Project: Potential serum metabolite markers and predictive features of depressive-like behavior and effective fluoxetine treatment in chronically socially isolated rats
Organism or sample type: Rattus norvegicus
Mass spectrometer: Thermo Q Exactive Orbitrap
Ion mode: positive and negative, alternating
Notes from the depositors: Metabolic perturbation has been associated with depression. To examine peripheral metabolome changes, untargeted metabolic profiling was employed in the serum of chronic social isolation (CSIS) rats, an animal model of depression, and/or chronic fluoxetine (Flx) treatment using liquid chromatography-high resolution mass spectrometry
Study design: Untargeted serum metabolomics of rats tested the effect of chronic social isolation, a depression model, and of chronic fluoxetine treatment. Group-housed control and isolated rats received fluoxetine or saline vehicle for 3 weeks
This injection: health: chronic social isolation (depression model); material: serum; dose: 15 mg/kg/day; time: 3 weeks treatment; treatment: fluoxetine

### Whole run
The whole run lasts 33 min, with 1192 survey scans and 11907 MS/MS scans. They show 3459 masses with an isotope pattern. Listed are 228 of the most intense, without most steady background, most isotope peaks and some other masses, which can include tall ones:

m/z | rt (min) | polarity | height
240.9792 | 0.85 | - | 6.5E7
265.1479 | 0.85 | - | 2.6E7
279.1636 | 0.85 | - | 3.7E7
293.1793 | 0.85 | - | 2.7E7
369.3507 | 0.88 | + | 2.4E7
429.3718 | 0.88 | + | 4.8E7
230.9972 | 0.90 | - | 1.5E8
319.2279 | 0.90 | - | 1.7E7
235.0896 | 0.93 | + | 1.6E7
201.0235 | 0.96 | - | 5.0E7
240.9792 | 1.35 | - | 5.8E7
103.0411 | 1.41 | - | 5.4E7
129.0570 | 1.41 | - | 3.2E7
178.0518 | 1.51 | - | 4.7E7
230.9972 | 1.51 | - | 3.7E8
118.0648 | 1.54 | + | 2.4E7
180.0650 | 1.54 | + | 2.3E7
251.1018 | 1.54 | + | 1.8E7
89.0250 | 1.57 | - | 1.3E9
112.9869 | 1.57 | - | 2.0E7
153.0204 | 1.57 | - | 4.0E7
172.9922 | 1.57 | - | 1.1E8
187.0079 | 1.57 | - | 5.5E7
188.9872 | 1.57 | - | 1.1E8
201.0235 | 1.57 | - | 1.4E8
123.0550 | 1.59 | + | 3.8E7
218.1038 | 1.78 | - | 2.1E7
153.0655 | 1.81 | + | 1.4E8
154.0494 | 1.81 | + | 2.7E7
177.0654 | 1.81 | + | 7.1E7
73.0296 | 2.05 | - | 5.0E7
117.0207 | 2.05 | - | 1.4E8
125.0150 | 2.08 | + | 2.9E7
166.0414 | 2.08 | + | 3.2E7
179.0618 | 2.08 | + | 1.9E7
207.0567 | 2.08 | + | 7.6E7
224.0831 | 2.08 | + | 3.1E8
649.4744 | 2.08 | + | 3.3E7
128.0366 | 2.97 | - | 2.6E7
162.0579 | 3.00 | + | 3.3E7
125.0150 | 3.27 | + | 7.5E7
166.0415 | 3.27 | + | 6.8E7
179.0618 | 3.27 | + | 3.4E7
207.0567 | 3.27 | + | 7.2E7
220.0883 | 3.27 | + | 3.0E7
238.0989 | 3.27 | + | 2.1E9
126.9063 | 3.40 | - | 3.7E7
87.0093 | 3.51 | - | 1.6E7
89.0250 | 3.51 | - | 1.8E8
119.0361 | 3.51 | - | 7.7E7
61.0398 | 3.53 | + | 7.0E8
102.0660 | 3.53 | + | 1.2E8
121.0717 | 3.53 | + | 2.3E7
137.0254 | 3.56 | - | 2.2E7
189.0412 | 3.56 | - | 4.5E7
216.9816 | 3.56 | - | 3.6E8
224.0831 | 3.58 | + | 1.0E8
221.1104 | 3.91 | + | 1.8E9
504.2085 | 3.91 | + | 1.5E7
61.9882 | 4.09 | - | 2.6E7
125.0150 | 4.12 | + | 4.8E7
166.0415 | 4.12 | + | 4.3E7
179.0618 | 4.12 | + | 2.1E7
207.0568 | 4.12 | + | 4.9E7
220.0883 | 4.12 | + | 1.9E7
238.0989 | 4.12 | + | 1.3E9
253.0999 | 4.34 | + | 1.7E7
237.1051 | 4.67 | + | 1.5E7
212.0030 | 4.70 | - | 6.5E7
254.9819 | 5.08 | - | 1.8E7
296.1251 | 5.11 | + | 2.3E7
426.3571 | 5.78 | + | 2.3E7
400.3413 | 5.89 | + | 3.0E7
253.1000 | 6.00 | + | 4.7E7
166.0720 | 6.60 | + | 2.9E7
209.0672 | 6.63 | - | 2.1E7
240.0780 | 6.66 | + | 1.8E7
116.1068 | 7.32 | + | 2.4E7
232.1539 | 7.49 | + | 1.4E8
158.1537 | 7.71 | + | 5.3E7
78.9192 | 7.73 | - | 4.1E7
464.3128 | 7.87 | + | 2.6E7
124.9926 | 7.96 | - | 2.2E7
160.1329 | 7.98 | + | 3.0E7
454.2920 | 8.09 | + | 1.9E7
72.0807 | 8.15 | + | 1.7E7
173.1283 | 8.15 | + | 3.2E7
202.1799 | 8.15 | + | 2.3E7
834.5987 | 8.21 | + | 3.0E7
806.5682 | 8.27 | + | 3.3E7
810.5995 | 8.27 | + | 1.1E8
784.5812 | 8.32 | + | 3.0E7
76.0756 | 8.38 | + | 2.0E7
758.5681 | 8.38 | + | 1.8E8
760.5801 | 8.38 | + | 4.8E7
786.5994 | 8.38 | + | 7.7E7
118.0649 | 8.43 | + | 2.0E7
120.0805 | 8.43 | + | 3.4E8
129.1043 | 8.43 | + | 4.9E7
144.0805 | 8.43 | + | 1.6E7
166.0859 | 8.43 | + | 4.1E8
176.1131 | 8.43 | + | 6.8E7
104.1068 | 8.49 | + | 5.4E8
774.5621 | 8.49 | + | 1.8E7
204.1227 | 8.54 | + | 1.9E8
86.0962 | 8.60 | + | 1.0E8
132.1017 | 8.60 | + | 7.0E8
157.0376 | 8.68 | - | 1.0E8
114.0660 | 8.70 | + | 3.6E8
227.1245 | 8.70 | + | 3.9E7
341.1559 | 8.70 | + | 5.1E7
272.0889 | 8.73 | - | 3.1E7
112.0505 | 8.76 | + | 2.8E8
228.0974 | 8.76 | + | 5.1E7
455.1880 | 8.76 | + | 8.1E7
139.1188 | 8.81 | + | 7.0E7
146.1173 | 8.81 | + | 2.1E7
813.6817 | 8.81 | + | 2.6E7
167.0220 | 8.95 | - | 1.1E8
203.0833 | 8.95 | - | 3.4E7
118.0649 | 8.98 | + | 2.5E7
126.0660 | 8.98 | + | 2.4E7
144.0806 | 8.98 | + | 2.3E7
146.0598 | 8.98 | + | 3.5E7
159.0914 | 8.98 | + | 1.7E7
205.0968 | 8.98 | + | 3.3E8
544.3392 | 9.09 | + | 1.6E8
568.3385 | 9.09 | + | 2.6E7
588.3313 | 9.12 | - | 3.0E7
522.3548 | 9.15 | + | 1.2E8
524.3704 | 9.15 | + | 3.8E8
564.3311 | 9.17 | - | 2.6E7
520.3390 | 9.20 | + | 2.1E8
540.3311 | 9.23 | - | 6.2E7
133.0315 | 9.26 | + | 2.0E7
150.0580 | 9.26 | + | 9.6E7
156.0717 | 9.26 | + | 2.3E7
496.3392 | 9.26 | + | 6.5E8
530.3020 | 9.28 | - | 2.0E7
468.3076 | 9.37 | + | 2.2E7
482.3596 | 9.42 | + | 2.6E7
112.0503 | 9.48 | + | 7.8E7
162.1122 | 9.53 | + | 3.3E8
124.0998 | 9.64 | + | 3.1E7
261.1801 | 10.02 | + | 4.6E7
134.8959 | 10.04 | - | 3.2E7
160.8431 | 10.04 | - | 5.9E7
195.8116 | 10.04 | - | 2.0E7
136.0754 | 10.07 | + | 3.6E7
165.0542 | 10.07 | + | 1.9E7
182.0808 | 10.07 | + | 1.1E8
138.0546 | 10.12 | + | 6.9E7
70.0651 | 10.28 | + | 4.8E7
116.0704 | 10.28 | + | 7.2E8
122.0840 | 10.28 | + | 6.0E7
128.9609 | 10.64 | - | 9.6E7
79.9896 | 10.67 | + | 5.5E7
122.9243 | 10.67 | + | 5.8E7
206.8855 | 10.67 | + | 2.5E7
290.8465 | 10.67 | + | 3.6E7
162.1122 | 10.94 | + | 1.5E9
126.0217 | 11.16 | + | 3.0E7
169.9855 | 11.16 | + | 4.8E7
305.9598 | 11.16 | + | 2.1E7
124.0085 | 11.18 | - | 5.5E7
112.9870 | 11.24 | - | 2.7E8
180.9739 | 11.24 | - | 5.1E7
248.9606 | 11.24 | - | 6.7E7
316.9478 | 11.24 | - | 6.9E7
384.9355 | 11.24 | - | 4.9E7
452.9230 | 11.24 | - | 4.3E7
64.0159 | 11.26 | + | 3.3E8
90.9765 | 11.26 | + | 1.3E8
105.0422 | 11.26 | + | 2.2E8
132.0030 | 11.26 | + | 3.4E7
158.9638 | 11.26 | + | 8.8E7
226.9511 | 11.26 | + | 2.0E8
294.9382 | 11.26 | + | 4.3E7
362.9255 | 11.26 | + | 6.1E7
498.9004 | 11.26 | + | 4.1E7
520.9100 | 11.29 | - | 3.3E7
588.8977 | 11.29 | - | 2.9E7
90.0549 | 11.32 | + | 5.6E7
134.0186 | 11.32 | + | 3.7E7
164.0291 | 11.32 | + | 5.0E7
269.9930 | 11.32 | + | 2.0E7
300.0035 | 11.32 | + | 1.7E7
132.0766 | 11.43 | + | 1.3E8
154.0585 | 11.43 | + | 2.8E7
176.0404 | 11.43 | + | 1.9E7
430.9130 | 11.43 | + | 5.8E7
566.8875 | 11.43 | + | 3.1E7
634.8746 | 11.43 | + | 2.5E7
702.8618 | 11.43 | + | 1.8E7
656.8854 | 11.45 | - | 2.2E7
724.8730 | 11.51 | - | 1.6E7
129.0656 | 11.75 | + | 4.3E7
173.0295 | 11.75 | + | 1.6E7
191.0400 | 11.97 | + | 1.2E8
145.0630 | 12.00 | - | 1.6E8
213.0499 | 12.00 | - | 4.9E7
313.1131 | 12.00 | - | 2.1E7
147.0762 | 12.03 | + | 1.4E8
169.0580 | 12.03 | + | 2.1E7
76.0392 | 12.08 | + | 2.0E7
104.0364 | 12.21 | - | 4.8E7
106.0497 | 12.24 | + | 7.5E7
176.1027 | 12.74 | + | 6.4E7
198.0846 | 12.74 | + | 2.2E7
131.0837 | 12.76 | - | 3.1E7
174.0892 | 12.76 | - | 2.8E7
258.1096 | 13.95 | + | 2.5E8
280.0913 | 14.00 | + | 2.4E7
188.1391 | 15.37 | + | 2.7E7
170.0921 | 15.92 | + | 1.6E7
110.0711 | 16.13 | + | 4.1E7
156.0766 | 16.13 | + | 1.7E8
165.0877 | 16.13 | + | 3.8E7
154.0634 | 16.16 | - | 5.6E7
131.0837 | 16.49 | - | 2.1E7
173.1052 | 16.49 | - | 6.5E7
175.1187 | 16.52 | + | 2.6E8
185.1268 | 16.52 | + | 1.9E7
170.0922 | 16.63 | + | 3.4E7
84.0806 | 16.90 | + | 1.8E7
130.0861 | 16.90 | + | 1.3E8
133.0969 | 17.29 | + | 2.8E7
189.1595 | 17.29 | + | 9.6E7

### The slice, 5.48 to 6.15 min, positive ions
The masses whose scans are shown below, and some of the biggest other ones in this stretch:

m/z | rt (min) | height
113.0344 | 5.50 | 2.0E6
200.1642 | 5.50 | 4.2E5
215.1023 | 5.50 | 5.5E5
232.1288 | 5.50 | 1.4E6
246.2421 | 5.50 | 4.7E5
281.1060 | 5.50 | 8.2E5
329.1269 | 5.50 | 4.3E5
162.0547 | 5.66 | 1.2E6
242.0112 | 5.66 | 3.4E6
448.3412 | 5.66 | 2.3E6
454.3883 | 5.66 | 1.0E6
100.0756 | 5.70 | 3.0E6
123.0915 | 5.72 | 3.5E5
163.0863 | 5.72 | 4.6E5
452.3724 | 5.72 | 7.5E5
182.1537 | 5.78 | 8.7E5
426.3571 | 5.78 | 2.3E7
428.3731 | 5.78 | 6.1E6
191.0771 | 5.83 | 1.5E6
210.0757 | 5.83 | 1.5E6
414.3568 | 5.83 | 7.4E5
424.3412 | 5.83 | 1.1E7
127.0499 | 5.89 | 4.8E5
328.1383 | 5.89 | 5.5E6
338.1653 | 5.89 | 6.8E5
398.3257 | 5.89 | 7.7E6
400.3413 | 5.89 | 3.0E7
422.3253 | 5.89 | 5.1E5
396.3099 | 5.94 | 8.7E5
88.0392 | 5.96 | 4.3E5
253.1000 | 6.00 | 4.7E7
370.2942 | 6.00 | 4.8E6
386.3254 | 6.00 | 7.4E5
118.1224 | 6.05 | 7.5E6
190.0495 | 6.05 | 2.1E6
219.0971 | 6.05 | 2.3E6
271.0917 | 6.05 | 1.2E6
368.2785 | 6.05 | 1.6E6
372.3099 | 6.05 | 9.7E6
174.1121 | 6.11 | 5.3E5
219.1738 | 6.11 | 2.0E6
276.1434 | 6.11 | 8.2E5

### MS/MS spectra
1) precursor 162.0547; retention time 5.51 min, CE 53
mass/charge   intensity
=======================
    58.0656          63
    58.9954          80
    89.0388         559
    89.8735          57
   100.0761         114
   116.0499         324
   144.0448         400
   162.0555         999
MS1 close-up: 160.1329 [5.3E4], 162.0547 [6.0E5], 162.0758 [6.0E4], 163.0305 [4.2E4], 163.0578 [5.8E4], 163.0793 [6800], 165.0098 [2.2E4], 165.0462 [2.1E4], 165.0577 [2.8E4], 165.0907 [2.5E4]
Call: Assigned product ions: 144.0448 C9H6NO+, 116.0499 C8H6N+, 89.0388 C7H5+. Ion formula C9H8NO2+; adduct and structure open.

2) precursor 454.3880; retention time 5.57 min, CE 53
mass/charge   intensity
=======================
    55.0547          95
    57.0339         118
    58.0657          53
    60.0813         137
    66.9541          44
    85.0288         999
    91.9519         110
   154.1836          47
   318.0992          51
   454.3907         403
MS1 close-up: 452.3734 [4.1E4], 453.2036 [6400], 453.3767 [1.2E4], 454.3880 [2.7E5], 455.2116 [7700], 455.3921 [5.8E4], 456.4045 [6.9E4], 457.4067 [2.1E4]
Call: Ion formula C27H52NO4+; adduct and structure open.

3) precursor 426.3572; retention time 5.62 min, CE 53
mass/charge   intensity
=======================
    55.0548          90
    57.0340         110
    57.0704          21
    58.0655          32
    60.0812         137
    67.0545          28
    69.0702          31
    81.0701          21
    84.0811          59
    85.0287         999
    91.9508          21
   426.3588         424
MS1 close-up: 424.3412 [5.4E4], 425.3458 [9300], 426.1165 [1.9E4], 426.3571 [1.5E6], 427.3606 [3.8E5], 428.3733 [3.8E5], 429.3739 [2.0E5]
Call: Fragments: 85.0287 C4H5O2+, 60.0812 C3H10N+, 57.0340 C3H5O+, 55.0548 C4H7+. CAR 18:1, C25H47NO4, [M+H]+ (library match).

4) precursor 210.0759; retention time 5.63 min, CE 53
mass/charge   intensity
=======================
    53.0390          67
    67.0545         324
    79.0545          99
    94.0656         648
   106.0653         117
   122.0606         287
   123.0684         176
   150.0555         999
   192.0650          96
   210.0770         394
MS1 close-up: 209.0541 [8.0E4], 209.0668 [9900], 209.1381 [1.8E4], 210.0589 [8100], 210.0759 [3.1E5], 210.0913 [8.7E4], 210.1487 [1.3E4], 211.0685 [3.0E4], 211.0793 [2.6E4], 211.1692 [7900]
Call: Assigned ions: 150.0555 C8H8NO2+, 94.0656 C6H8N+, 67.0545 C5H7+. Ion formula C10H12NO4+; adduct and structure open.

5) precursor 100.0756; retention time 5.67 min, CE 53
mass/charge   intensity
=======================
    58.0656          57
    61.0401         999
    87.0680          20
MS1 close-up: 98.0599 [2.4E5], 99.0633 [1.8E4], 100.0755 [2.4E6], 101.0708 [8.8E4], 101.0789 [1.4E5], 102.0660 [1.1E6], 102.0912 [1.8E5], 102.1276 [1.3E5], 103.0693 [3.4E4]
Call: Ion formula C5H10NO+; adduct and structure open. A better scan would help confirm this. Some main peaks are unassigned, so the spectrum may be mixed.

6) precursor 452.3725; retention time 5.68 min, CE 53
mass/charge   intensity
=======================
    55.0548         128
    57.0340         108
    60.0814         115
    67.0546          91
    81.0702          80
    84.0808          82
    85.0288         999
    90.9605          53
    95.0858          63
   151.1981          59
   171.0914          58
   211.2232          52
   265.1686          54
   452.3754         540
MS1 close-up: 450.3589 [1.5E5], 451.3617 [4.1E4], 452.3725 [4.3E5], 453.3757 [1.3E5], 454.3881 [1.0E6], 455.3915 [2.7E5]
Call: Fragments: 85.0288 C4H5O2+, 60.0814 C3H10N+, 57.0340 C3H5O+, 55.0548 C4H7+. Ion formula C27H50NO4+; adduct and structure open.

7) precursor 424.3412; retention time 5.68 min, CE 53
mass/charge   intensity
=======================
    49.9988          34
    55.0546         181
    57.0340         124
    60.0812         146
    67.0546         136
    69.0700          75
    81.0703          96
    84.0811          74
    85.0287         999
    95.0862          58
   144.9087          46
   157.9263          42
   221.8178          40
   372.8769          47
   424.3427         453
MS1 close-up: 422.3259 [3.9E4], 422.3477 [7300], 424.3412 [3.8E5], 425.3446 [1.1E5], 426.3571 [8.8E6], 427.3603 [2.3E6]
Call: Assigned product ions: 85.0287 C4H5O2+, 81.0703 C6H9+, 67.0546 C5H7+, 60.0812 C3H10N+, 57.0340 C3H5O+, 55.0546 C4H7+. Ion formula C25H46NO4+; adduct and structure open.

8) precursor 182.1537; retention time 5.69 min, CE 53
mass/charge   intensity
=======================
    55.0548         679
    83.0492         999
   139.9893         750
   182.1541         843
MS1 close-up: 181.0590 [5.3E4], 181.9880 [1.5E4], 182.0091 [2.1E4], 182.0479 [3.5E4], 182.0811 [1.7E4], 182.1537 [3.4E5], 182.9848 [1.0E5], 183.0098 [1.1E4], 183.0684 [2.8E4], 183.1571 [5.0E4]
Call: Assigned product ions: 83.0492 C5H7O+, 55.0548 C4H7+. Ion formula C11H20NO+; adduct and structure open.

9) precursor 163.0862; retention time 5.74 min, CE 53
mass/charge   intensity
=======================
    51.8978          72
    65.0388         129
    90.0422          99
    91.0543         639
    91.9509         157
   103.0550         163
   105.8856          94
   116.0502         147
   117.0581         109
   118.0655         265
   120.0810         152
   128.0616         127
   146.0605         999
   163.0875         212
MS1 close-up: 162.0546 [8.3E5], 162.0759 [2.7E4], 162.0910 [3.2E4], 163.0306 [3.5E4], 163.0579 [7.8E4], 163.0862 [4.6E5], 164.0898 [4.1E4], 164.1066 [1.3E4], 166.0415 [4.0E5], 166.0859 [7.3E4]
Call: Ion formula C9H11N2O+; adduct and structure open.

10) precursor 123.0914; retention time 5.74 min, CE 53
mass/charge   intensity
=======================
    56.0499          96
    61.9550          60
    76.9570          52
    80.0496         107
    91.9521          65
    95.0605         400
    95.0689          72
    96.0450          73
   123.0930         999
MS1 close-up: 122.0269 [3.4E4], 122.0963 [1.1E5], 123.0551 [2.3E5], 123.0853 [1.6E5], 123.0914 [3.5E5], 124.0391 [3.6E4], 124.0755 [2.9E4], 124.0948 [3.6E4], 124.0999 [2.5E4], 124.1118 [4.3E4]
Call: Fragments: 95.0605 C5H7N2+, 80.0496 C5H6N+, 56.0499 C3H6N+. Ion C7H11N2+, likely [M+H]+ of C7H10N2; structure open.

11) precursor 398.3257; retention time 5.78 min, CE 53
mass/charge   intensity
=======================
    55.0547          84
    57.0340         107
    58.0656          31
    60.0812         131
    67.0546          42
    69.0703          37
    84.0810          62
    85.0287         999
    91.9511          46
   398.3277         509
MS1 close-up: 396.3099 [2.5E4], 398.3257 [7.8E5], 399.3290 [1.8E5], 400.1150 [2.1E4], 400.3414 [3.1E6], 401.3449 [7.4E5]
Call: Ion formula C23H44NO4+; adduct and structure open.

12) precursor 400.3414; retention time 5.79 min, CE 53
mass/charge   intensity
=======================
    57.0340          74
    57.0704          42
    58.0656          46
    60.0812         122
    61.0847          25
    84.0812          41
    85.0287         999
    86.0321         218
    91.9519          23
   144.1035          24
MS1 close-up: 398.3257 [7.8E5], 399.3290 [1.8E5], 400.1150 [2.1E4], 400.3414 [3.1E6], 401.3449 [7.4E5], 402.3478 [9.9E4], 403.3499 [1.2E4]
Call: Fragments: 85.0287 C4H5O2+, 60.0812 C3H10N+, 58.0656 C3H8N+, 57.0340 C3H5O+. Ion formula C23H46NO4+; adduct and structure open.

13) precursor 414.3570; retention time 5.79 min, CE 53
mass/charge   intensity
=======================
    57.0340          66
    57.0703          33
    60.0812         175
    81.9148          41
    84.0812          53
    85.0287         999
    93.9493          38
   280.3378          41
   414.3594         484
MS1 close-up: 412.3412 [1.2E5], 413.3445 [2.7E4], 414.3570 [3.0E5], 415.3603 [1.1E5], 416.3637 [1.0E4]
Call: Assigned ions: 85.0287 C4H5O2+, 84.0812 C5H10N+, 60.0812 C3H10N+, 57.0340 C3H5O+. Ion formula C24H48NO4+; adduct and structure open. Class: Fatty Acyls.

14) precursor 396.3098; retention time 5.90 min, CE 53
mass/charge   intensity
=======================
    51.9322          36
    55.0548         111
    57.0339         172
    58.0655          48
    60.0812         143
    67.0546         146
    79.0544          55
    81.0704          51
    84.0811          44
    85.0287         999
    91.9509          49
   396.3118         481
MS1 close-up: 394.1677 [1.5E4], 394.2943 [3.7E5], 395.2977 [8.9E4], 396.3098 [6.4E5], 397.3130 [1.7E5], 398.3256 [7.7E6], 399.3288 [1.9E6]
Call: Peaks explained: 85.0287 C4H5O2+, 79.0544 C6H7+, 67.0546 C5H7+, 60.0812 C3H10N+, 57.0339 C3H5O+, 55.0548 C4H7+. Ion formula C23H42NO4+; adduct and structure open.

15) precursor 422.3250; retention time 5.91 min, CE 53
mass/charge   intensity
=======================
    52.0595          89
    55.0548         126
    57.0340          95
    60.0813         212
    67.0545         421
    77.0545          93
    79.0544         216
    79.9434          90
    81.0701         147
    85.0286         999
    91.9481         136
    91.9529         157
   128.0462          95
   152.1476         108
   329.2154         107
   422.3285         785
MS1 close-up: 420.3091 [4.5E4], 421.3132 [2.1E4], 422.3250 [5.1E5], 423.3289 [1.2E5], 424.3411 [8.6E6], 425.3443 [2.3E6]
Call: Assigned product ions: 85.0286 C4H5O2+, 81.0701 C6H9+, 79.0544 C6H7+, 67.0545 C5H7+, 60.0813 C3H10N+, 55.0548 C4H7+. Ion formula C25H44NO4+; adduct and structure open.

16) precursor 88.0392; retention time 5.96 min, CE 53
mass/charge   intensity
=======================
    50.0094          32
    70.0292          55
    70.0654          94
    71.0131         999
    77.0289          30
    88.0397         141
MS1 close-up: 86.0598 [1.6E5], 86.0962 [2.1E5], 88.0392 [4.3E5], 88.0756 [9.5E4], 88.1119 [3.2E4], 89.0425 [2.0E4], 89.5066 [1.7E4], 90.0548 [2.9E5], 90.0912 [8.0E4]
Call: Peaks explained: 71.0131 C3H3O2+, 70.0292 C3H4NO+. Ion formula C3H6NO2+; adduct and structure open.

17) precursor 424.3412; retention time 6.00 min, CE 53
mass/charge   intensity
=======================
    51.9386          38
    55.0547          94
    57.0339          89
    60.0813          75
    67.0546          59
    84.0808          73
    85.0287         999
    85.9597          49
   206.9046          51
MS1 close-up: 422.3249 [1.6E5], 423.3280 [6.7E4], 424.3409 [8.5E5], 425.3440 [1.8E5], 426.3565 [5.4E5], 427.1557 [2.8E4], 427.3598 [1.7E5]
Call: Assigned product ions: 85.0287 C4H5O2+, 55.0547 C4H7+. Ion formula C25H46NO4+; adduct and structure open.

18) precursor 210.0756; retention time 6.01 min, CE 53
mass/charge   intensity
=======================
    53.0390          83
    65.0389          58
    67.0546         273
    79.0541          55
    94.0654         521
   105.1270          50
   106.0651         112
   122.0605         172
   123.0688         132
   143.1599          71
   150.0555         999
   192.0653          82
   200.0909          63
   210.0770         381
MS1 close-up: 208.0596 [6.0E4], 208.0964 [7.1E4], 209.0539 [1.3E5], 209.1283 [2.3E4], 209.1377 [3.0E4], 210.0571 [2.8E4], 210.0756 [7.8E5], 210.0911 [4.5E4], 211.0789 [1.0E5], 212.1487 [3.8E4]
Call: Ion C10H12NO4+, likely [M+H]+ of C10H11NO4; structure open.
Possible structures for C10H11NO4 [M+H]+ (probability):
  (4-formyl-5-hydroxy-6-methyl-3-pyridinyl)methyl acetate, CC(=O)OCc1cnc(C)c(O)c1C=O (in silico) (17%)
  3-(4-formyl-5-hydroxy-6-methyl-3-pyridinyl)propanoic acid, Cc1ncc(CCC(=O)O)c(C=O)c1O (5%)
  none of these (78%)

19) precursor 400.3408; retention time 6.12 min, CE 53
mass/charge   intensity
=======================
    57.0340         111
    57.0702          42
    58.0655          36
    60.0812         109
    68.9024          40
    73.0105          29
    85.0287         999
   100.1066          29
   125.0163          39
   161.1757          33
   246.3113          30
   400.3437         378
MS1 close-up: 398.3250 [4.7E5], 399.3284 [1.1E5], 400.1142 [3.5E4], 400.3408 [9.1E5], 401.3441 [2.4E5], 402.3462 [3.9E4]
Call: Ion formula C23H46NO4+; adduct and structure open.

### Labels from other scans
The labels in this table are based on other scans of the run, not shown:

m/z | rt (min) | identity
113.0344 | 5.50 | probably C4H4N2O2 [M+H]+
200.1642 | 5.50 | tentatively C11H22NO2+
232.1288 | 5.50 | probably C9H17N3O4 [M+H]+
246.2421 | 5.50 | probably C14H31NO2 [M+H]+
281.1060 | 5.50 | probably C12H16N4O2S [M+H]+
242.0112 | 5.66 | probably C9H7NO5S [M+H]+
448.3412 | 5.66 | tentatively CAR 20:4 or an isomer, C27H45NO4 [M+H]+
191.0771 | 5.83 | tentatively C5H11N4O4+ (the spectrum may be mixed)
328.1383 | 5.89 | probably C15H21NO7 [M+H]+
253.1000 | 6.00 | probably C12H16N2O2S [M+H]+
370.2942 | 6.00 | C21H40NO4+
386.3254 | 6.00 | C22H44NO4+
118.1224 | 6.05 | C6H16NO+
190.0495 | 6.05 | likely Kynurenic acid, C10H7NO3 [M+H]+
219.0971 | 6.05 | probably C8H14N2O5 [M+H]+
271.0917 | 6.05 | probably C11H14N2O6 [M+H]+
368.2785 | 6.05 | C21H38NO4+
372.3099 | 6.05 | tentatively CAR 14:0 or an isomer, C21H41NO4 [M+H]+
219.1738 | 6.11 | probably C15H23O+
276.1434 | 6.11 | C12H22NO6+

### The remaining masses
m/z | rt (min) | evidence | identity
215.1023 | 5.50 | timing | probably [M+H-NH3]+ of the molecule that gives 232.1288 (C9H17N3O4)
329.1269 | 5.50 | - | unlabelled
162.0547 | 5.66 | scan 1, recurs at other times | C9H8NO2+ (perhaps background, or a peak's tail)
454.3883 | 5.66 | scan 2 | C27H52NO4+
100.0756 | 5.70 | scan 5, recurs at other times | probably C5H10NO+ (the spectrum may be mixed) (perhaps background, or a peak's tail)
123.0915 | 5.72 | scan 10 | probably C7H10N2 [M+H]+
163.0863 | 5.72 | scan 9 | C9H11N2O+
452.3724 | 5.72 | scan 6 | C27H50NO4+
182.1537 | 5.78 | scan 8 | C11H20NO+
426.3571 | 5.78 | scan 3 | putatively CAR 18:1, C25H47NO4 [M+H]+
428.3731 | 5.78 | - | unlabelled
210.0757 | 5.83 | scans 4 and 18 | probably C10H11NO4 [M+H]+
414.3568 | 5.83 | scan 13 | C24H48NO4+
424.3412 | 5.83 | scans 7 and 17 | C25H46NO4+
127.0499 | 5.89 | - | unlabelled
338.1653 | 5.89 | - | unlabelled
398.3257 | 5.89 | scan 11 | C23H44NO4+
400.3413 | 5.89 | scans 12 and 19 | C23H46NO4+
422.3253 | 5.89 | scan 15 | C25H44NO4+
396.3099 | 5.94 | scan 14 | C23H42NO4+
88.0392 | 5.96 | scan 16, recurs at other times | C3H6NO2+ (perhaps background, or a peak's tail)
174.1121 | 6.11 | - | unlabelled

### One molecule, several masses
- At 5.50 min, 2 masses probably come from one molecule, C9H17N3O4: 232.1288 [M+H]+ and 215.1023 [M+H-NH3]+.